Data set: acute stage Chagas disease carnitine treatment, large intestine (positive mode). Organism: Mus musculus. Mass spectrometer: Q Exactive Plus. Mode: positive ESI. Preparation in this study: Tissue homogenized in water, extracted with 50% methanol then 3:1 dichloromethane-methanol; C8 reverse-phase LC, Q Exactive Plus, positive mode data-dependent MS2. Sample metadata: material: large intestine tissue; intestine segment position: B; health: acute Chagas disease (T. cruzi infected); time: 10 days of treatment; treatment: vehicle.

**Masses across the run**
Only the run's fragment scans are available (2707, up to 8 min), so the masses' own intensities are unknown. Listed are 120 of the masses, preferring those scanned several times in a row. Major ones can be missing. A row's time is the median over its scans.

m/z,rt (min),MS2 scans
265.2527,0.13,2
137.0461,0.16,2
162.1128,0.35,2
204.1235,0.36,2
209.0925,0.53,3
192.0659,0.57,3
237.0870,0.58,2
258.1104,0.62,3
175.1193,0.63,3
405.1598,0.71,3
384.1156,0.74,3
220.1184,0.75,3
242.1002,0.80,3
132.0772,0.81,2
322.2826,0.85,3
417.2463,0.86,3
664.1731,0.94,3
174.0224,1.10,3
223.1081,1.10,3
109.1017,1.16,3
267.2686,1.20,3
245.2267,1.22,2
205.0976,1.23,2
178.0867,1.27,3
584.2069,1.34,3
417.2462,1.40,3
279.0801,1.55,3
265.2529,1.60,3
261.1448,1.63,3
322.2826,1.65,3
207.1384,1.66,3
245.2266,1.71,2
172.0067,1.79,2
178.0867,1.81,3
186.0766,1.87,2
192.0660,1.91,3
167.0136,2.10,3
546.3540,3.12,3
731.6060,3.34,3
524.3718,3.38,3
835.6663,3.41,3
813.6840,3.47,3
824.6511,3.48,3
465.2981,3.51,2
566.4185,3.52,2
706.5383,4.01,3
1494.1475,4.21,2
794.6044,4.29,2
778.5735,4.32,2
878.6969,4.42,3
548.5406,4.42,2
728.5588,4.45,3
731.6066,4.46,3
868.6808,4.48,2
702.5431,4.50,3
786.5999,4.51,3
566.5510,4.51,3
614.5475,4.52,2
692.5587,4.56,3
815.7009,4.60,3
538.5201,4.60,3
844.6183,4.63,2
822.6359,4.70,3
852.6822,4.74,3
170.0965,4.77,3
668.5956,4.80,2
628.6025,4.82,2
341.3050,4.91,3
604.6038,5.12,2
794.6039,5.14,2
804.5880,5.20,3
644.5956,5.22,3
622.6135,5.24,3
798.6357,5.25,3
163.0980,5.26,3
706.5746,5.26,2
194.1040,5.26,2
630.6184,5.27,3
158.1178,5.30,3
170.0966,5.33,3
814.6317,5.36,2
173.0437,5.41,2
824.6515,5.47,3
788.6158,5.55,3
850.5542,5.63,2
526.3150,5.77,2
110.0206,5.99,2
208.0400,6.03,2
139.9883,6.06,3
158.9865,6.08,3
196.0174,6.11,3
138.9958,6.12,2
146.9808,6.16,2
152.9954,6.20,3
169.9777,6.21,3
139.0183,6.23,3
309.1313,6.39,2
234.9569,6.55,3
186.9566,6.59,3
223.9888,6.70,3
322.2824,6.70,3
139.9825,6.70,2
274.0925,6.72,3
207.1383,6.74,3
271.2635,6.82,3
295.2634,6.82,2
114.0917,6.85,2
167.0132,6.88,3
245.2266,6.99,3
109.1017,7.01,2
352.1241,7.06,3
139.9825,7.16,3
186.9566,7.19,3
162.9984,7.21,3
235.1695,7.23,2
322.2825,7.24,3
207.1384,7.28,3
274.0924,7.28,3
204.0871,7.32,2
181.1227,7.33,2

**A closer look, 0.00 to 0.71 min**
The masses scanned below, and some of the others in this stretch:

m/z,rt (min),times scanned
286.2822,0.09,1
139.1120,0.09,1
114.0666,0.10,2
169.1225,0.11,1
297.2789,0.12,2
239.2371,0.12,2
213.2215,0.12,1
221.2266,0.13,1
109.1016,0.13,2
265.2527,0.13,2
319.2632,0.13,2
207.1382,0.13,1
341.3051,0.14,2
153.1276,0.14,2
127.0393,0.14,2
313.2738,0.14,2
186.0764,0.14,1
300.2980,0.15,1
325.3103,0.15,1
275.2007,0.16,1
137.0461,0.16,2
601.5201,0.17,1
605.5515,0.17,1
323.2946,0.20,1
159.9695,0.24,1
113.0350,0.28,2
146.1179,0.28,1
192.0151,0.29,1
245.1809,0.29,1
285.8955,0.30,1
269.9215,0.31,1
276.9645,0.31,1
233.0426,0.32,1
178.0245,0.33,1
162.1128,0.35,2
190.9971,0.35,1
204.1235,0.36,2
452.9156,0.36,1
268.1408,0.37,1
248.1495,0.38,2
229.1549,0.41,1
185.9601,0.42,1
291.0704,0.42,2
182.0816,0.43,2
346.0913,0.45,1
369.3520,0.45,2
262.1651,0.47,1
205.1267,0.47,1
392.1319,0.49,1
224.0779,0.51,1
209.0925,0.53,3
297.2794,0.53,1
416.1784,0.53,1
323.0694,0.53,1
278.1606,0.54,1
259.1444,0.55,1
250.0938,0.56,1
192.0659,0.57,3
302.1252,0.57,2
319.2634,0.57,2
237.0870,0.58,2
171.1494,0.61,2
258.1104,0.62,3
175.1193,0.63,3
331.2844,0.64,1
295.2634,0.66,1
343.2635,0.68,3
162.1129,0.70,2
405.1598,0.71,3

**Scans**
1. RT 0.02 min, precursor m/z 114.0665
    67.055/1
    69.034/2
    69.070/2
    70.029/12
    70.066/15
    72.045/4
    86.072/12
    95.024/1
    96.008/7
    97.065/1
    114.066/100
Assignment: C4H8N3O+; most likely C4H7N3O as [M+H]+. No structure assigned. Estimated probability 0.96.
Peak assignments: 114.066 precursor; 86.072 C3H8N3+; 72.045 C3H6NO+; 70.029 C3H4NO+
Structure candidates for C4H7N3O [M+H]+, most likely first: Creatinine, CN1CC(=O)NC1=N (22%); none of these (78%)

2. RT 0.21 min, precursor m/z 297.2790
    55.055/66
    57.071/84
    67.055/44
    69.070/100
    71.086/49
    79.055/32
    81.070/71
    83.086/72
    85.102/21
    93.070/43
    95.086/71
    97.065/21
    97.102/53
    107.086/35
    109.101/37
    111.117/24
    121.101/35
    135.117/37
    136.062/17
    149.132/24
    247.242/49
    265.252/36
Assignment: Tentatively the lipid FA 18:1 methyl ester (C19H36O2, [M+H]+). Estimated probability 0.64.
Peak assignments: 265.252 C18H33O+; 247.242 C18H31+; 149.132 C11H17+; 135.117 C10H15+; 121.101 C9H13+; 111.117 C8H15+; 109.101 C8H13+; 107.086 C8H11+; 97.102 C7H13+; 97.065 C6H9O+; 95.086 C7H11+; 93.070 C7H9+; 85.102 C6H13+; 83.086 C6H11+; 81.070 C6H9+; 79.055 C6H7+; 71.086 C5H11+; 69.070 C5H9+; 67.055 C5H7+; 57.071 C4H9+; 55.055 C4H7+

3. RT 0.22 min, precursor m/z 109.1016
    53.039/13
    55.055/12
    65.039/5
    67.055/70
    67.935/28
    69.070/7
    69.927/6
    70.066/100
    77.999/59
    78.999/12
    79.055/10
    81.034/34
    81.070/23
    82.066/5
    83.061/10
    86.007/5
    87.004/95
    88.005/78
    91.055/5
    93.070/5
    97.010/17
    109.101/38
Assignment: Mass differences fit C2H4 to 81.070, C3H6 to 67.055, C4H8 to 53.039. By mass alone: 81.070 C6H9+, 79.055 C6H7+, 69.070 C5H9+, 67.055 C5H7+, 65.039 C5H5+, 55.055 C4H7+, 53.039 C4H5+.

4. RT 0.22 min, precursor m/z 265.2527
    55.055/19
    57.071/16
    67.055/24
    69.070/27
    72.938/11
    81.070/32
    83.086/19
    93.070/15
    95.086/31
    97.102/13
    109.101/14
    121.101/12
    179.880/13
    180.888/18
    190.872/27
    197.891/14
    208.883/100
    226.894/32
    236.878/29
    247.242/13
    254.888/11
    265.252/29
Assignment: Ion formula C18H33O+; adduct and structure open.

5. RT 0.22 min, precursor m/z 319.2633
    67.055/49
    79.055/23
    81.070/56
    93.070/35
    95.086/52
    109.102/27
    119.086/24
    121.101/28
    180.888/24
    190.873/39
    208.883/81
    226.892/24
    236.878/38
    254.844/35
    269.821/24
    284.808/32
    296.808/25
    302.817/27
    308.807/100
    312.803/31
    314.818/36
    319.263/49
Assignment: Ion formula C21H35O2+; adduct and structure open. A better scan would help confirm this. Much of the strong signal is not assigned to this ion.

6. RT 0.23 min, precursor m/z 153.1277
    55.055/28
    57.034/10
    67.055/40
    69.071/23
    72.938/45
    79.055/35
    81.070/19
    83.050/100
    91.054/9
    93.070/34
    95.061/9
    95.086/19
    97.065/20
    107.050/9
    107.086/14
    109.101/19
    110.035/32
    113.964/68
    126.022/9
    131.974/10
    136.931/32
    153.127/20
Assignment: C10H17O+; most likely C10H16O as [M+H]+. No structure assigned. Estimated probability 0.84.
Peak assignments: 153.127 precursor; 109.101 C8H13+; 107.086 C8H11+; 97.065 C6H9O+; 95.086 C7H11+; 93.070 C7H9+; 91.054 C7H7+; 83.050 C5H7O+; 81.070 C6H9+; 79.055 C6H7+; 69.071 C5H9+; 67.055 C5H7+; 57.034 C3H5O+; 55.055 C4H7+
Structure candidates for C10H16O [M+H]+, most likely first: 2,4-Decadienal, CCCCCC=CC=CC=O (31%); dec-1-en-4-yn-3-ol, C=CC(O)C#CCCCCC (4%); none of these (65%)

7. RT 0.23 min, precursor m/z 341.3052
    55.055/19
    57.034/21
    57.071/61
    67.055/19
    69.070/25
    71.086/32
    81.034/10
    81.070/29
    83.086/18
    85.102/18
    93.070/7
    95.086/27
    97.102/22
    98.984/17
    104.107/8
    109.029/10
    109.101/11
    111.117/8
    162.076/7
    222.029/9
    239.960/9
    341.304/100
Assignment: By mass alone: 111.117 C8H15+, 109.101 C8H13+, 109.029 C6H5O2+, 104.107 C5H14NO+, 97.102 C7H13+, 95.086 C7H11+, 93.070 C7H9+, 85.102 C6H13+, 83.086 C6H11+, 81.070 C6H9+, 81.034 C5H5O+, 71.086 C5H11+, 69.070 C5H9+, 67.055 C5H7+, 57.071 C4H9+, 57.034 C3H5O+, 55.055 C4H7+.

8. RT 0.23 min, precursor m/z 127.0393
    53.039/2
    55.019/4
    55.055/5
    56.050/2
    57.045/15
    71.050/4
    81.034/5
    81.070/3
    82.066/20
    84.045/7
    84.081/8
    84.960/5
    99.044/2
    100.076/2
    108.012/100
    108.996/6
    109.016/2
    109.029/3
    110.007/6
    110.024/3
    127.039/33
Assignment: Ion formula C6H7O3+; adduct and structure open. A better scan would help confirm this.

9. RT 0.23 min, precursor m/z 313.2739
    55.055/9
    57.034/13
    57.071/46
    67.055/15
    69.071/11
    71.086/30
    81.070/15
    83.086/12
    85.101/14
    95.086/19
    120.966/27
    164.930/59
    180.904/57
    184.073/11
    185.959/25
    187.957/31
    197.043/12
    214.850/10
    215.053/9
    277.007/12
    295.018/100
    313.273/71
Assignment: Ion formula probably C19H37O3+. A better scan would help confirm this.

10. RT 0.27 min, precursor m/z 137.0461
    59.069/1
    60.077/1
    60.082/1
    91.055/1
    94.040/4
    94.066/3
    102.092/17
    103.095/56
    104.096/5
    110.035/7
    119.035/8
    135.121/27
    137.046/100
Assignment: Ion formula C5H5N4O+; adduct and structure open.

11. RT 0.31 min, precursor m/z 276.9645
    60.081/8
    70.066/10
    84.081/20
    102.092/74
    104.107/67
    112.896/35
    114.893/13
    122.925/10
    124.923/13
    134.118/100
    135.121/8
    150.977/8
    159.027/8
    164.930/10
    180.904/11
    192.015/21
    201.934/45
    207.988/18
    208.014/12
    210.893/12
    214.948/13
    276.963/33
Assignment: Mass differences fit C2H5NO2 to 201.934. By mass alone: 70.066 C4H8N+, 60.081 C3H10N+.

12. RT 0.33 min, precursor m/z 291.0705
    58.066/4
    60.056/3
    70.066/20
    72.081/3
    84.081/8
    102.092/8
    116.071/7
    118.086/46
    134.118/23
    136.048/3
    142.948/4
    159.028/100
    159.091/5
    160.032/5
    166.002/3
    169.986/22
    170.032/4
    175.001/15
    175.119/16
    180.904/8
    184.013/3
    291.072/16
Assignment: [M+Na]+ of C10H12N4O5, probably Inosine, O=c1nc[nH]c2c1ncn2C1OC(CO)C(O)C1O. Estimated probability 0.84. Class: Purine nucleosides.
Peak assignments: 291.072 precursor; 175.001 C7H4NaO4+; 170.032 C7H5N3NaO+; 159.091 C10H11N2+; 159.028 C5H4N4NaO+; 116.071 C5H10NO2+; 84.081 C5H10N+; 70.066 C4H8N+; 58.066 C3H8N+
Structure candidates for C10H12N4O5 [M+Na]+, most likely first: Inosine, O=c1nc[nH]c2c1ncn2C1OC(CO)C(O)C1O (84%); none of these (16%)

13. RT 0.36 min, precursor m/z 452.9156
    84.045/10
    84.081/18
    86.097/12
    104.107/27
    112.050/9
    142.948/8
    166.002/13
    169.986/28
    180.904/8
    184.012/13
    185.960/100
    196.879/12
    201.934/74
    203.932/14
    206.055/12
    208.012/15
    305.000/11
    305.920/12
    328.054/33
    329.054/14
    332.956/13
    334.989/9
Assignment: By mass alone: 112.050 C4H6N3O+, 104.107 C5H14NO+, 86.097 C5H12N+, 84.081 C5H10N+, 84.045 C4H6NO+. Commonly read as 104.107 (choline), 84.081 (lysine or pipecolate immonium), though other structures fit.

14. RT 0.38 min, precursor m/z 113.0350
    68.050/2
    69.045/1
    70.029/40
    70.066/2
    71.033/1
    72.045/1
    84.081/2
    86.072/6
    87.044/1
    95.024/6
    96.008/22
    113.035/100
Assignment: [M+H]+ of C4H4N2O2, probably Uracil, O=c1cc[nH]c(=O)[nH]1. Estimated probability 0.83. Class: Diazines.
Peak assignments: 113.035 precursor; 96.008 C4H2NO2+; 95.024 C4H3N2O+; 70.029 C3H4NO+
Structure candidates for C4H4N2O2 [M+H]+, most likely first: Uracil, O=c1cc[nH]c(=O)[nH]1 (83%); none of these (17%)

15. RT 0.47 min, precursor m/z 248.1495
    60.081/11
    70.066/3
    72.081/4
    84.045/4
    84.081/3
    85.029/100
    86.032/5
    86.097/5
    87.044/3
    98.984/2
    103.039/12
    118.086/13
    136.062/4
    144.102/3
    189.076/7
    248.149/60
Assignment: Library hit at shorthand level: CAR 4:0;O | C11H21NO5 | [M+H]+.
Peak assignments: 248.149 precursor; 189.076 C8H13O5+; 144.102 C7H14NO2+; 103.039 C4H7O3+; 85.029 C4H5O2+; 60.081 C3H10N+

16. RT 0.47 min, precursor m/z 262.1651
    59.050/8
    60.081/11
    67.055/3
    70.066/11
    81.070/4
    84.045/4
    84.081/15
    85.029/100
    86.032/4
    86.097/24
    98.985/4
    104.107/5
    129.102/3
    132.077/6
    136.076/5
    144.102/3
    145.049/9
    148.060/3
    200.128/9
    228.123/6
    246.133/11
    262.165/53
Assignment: [M+H]+ of CAR 5:0;O, C12H23NO5 (rule-based lipid annotation). The places of the oxygens and of any double bond are not determined.
Peak assignments: 262.165 precursor; 246.133 C11H20NO5+; 228.123 C11H18NO4+; 200.128 C10H18NO3+; 145.049 C6H9O4+; 136.076 C8H10NO+; 104.107 C5H14NO+; 86.097 C5H12N+; 85.029 C4H5O2+; 84.081 C5H10N+; 84.045 C4H6NO+; 70.066 C4H8N+; 60.081 C3H10N+; 59.050 C3H7O+

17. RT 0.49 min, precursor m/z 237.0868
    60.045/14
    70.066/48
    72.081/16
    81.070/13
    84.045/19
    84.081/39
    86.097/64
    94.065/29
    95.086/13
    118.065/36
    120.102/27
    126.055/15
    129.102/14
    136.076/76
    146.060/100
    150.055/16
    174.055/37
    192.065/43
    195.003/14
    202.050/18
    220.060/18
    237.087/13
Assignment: [M+H]+ of C11H12N2O4. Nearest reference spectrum Formylkynurenine, NC(CC(=O)c1ccccc1NC=O)C(=O)O; the fit is partial, so an isomer is as likely.
Peak assignments: 237.087 precursor; 220.060 C11H10NO4+; 202.050 C11H8NO3+; 192.065 C10H10NO3+; 174.055 C10H8NO2+; 150.055 C8H8NO2+; 146.060 C9H8NO+; 136.076 C8H10NO+; 118.065 C8H8N+; 94.065 C6H8N+; 84.081 C5H10N+; 70.066 C4H8N+

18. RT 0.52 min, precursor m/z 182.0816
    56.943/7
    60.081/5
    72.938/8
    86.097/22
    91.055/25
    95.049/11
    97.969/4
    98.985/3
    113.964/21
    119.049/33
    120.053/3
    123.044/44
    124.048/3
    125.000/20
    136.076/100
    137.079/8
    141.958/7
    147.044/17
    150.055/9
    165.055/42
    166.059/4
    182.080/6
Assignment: Ion formula C9H12NO3+; adduct and structure open. Estimated probability 1.00.
Peak assignments: 182.080 precursor; 165.055 C9H9O3+; 150.055 C8H8NO2+; 147.044 C9H7O2+; 136.076 C8H10NO+; 123.044 C7H7O2+; 119.049 C8H7O+; 95.049 C6H7O+; 91.055 C7H7+

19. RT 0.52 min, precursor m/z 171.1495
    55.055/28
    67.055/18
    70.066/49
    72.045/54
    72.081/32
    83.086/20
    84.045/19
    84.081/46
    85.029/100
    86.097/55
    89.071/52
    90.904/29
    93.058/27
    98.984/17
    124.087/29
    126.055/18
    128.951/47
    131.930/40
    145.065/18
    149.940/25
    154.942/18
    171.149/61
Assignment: Ion formula probably C9H19N2O+. Estimated probability 0.55.
Peak assignments: 171.149 precursor; 93.058 C6H7N+•; 89.071 C3H9N2O+; 86.097 C5H12N+; 84.081 C5H10N+; 84.045 C4H6NO+; 83.086 C6H11+; 72.081 C4H10N+; 72.045 C3H6NO+; 70.066 C4H8N+; 67.055 C5H7+; 55.055 C4H7+

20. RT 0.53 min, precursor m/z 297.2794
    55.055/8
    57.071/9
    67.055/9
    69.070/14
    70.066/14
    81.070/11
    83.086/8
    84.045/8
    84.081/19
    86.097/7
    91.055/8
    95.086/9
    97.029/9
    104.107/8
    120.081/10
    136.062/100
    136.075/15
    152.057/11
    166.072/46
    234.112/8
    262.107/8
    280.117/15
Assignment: By mass alone: 97.029 C5H5O2+, 95.086 C7H11+, 91.055 C7H7+, 86.097 C5H12N+, 84.081 C5H10N+, 84.045 C4H6NO+, 83.086 C6H11+, 81.070 C6H9+, 70.066 C4H8N+, 69.070 C5H9+, 67.055 C5H7+, 57.071 C4H9+, 55.055 C4H7+. Commonly read as 84.081 (lysine or pipecolate immonium), though other structures fit.

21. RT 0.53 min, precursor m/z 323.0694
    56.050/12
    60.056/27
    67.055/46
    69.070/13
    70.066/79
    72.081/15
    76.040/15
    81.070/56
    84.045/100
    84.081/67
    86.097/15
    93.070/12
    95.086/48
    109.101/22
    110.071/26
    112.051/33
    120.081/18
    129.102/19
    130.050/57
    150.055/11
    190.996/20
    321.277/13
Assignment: By mass alone: 130.050 C5H8NO3+, 120.081 C8H10N+, 112.051 C4H6N3O+, 110.071 C5H8N3+, 109.101 C8H13+, 95.086 C7H11+, 93.070 C7H9+, 86.097 C5H12N+, 84.081 C5H10N+, 84.045 C4H6NO+, 81.070 C6H9+, 76.040 C2H6NO2+, 72.081 C4H10N+, 70.066 C4H8N+, 69.070 C5H9+, 67.055 C5H7+, 56.050 C3H6N+. Commonly read as 120.081 (phenylalanine immonium), 110.071 (histidine immonium), 84.081 (lysine or pipecolate immonium), though other structures fit.

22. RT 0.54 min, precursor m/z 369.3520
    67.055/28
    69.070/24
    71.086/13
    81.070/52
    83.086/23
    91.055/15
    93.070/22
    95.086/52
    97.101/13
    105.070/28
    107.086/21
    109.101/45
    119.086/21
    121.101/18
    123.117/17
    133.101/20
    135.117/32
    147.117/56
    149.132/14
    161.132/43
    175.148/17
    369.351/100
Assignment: Formula only (level 4): ion C27H45+; adduct uncertain.
Peak assignments: 369.351 precursor; 175.148 C13H19+; 161.132 C12H17+; 149.132 C11H17+; 147.117 C11H15+; 135.117 C10H15+; 133.101 C10H13+; 123.117 C9H15+; 121.101 C9H13+; 119.086 C9H11+; 109.101 C8H13+; 107.086 C8H11+; 105.070 C8H9+; 97.101 C7H13+; 95.086 C7H11+; 93.070 C7H9+; 91.055 C7H7+; 83.086 C6H11+; 81.070 C6H9+; 71.086 C5H11+; 69.070 C5H9+; 67.055 C5H7+

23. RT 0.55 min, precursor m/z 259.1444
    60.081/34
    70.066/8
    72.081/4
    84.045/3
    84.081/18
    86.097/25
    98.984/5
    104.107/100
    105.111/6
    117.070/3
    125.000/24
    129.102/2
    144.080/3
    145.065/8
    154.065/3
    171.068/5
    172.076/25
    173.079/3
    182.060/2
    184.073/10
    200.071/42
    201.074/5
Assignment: Ion formula probably C15H19N2O2+. Estimated probability 0.88.
Peak assignments: 200.071 C12H10NO2+; 172.076 C11H10NO+; 145.065 C10H9O+; 104.107 C5H14NO+; 86.097 C5H12N+; 84.081 C5H10N+; 70.066 C4H8N+; 60.081 C3H10N+

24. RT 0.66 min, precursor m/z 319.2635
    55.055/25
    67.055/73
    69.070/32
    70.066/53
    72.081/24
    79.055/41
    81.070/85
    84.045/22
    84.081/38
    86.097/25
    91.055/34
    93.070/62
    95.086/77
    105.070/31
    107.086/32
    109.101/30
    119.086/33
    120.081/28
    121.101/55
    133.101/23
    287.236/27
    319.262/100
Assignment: By mass alone: 133.101 C10H13+, 121.101 C9H13+, 119.086 C9H11+, 109.101 C8H13+, 107.086 C8H11+, 105.070 C8H9+, 95.086 C7H11+, 93.070 C7H9+, 91.055 C7H7+, 86.097 C5H12N+, 84.081 C5H10N+, 84.045 C4H6NO+, 81.070 C6H9+, 79.055 C6H7+, 72.081 C4H10N+, 70.066 C4H8N+, 69.070 C5H9+, 67.055 C5H7+, 55.055 C4H7+. Commonly read as 91.055 (benzyl or tropylium), 86.097 (leucine or isoleucine immonium), 84.081 (lysine or pipecolate immonium), though other structures fit.

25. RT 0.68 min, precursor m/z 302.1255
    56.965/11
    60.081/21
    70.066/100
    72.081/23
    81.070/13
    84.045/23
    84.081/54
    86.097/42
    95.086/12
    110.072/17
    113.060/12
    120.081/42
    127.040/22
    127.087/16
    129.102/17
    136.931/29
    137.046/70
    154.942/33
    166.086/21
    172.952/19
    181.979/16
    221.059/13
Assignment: By mass alone: 127.087 C6H11N2O+, 127.040 C6H7O3+, 120.081 C8H10N+, 113.060 C6H9O2+, 110.072 C5H8N3+, 95.086 C7H11+, 86.097 C5H12N+, 84.081 C5H10N+, 84.045 C4H6NO+, 81.070 C6H9+, 72.081 C4H10N+, 70.066 C4H8N+, 60.081 C3H10N+. Commonly read as 120.081 (phenylalanine immonium), 110.072 (histidine immonium), 86.097 (leucine or isoleucine immonium), though other structures fit. Candidate ion formulas, none certain: C14H16N5O3+ 0.32.

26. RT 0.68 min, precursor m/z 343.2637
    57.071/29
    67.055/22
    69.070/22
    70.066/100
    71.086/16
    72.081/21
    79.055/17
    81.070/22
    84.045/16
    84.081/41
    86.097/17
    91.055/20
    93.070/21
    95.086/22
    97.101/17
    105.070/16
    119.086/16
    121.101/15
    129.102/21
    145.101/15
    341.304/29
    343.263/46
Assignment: By mass alone: 145.101 C11H13+, 121.101 C9H13+, 119.086 C9H11+, 105.070 C8H9+, 97.101 C7H13+, 95.086 C7H11+, 93.070 C7H9+, 91.055 C7H7+, 86.097 C5H12N+, 84.081 C5H10N+, 84.045 C4H6NO+, 81.070 C6H9+, 79.055 C6H7+, 72.081 C4H10N+, 71.086 C5H11+, 70.066 C4H8N+, 69.070 C5H9+, 67.055 C5H7+, 57.071 C4H9+. Commonly read as 91.055 (benzyl or tropylium), 86.097 (leucine or isoleucine immonium), 84.081 (lysine or pipecolate immonium), though other structures fit.

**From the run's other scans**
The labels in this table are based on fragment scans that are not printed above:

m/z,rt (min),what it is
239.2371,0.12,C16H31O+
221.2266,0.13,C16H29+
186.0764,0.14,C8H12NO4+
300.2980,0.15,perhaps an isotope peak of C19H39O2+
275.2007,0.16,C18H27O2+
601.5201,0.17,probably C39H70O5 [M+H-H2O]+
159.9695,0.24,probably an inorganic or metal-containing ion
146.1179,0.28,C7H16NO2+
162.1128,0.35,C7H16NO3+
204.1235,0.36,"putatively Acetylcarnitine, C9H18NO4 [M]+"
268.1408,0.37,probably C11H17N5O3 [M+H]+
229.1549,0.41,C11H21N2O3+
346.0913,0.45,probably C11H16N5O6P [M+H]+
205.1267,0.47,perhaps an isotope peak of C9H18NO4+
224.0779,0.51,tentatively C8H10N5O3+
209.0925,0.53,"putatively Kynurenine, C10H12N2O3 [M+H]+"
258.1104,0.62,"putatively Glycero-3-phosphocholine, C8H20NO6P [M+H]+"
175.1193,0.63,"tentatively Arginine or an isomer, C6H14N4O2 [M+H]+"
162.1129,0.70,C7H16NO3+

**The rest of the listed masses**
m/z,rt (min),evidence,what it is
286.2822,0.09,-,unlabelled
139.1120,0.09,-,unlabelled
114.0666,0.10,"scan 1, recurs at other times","probably C4H7N3O [M+H]+ (perhaps background, or a peak's tail)"
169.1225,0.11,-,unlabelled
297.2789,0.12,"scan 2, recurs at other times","tentatively FA 18:1 methyl ester, C19H36O2 [M+H]+ (perhaps background, or a peak's tail)"
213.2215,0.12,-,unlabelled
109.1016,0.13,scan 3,unlabelled
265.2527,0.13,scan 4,probably C18H33O+
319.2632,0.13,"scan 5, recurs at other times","probably C21H35O2+ (the spectrum may be mixed) (perhaps background, or a peak's tail)"
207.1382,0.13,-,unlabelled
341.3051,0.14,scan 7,unlabelled
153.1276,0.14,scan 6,probably C10H16O [M+H]+
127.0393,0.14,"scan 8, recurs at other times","probably C6H7O3+ (perhaps background, or a peak's tail)"
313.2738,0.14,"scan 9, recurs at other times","tentatively C19H37O3+ (perhaps background, or a peak's tail)"
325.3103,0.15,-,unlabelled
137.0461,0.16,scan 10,probably C5H5N4O+
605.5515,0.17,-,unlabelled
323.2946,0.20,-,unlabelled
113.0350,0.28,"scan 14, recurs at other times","likely Uracil, C4H4N2O2 [M+H]+ (perhaps background, or a peak's tail)"
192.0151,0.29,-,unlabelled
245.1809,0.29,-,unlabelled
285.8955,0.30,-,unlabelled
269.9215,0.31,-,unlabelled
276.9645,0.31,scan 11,unlabelled
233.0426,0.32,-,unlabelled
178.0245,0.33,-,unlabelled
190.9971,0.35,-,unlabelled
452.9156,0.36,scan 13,unlabelled
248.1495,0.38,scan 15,"putatively CAR 4:0;O, C11H21NO5 [M+H]+"
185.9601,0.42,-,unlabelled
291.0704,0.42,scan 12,"likely Inosine, C10H12N4O5 [M+Na]+"
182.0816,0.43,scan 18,C9H12NO3+
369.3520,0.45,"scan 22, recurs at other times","C27H45+ (perhaps background, or a peak's tail)"
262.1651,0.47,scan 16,"CAR 5:0;O, C12H23NO5 [M+H]+"
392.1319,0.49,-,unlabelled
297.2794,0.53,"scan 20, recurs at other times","unlabelled (perhaps background, or a peak's tail)"
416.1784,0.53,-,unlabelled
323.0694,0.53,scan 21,unlabelled
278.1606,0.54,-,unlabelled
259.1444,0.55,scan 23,tentatively C15H19N2O2+
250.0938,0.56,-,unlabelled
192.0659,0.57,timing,probably [M+H-NH3]+ of the molecule that gives 209.0925 (putatively Kynurenine)
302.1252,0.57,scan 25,unlabelled
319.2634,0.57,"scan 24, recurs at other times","unlabelled (perhaps background, or a peak's tail)"
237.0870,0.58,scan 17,"tentatively Formylkynurenine or an isomer, C11H12N2O4 [M+H]+"
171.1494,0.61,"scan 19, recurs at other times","tentatively C9H19N2O+ (perhaps background, or a peak's tail)"
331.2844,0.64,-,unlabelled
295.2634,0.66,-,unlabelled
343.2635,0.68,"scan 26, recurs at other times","unlabelled (perhaps background, or a peak's tail)"
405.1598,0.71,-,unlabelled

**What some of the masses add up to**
- At 0.53 min, 2 masses probably come from one molecule, putatively Kynurenine (C10H12N2O3): 209.0925 [M+H]+ and 192.0659 [M+H-NH3]+.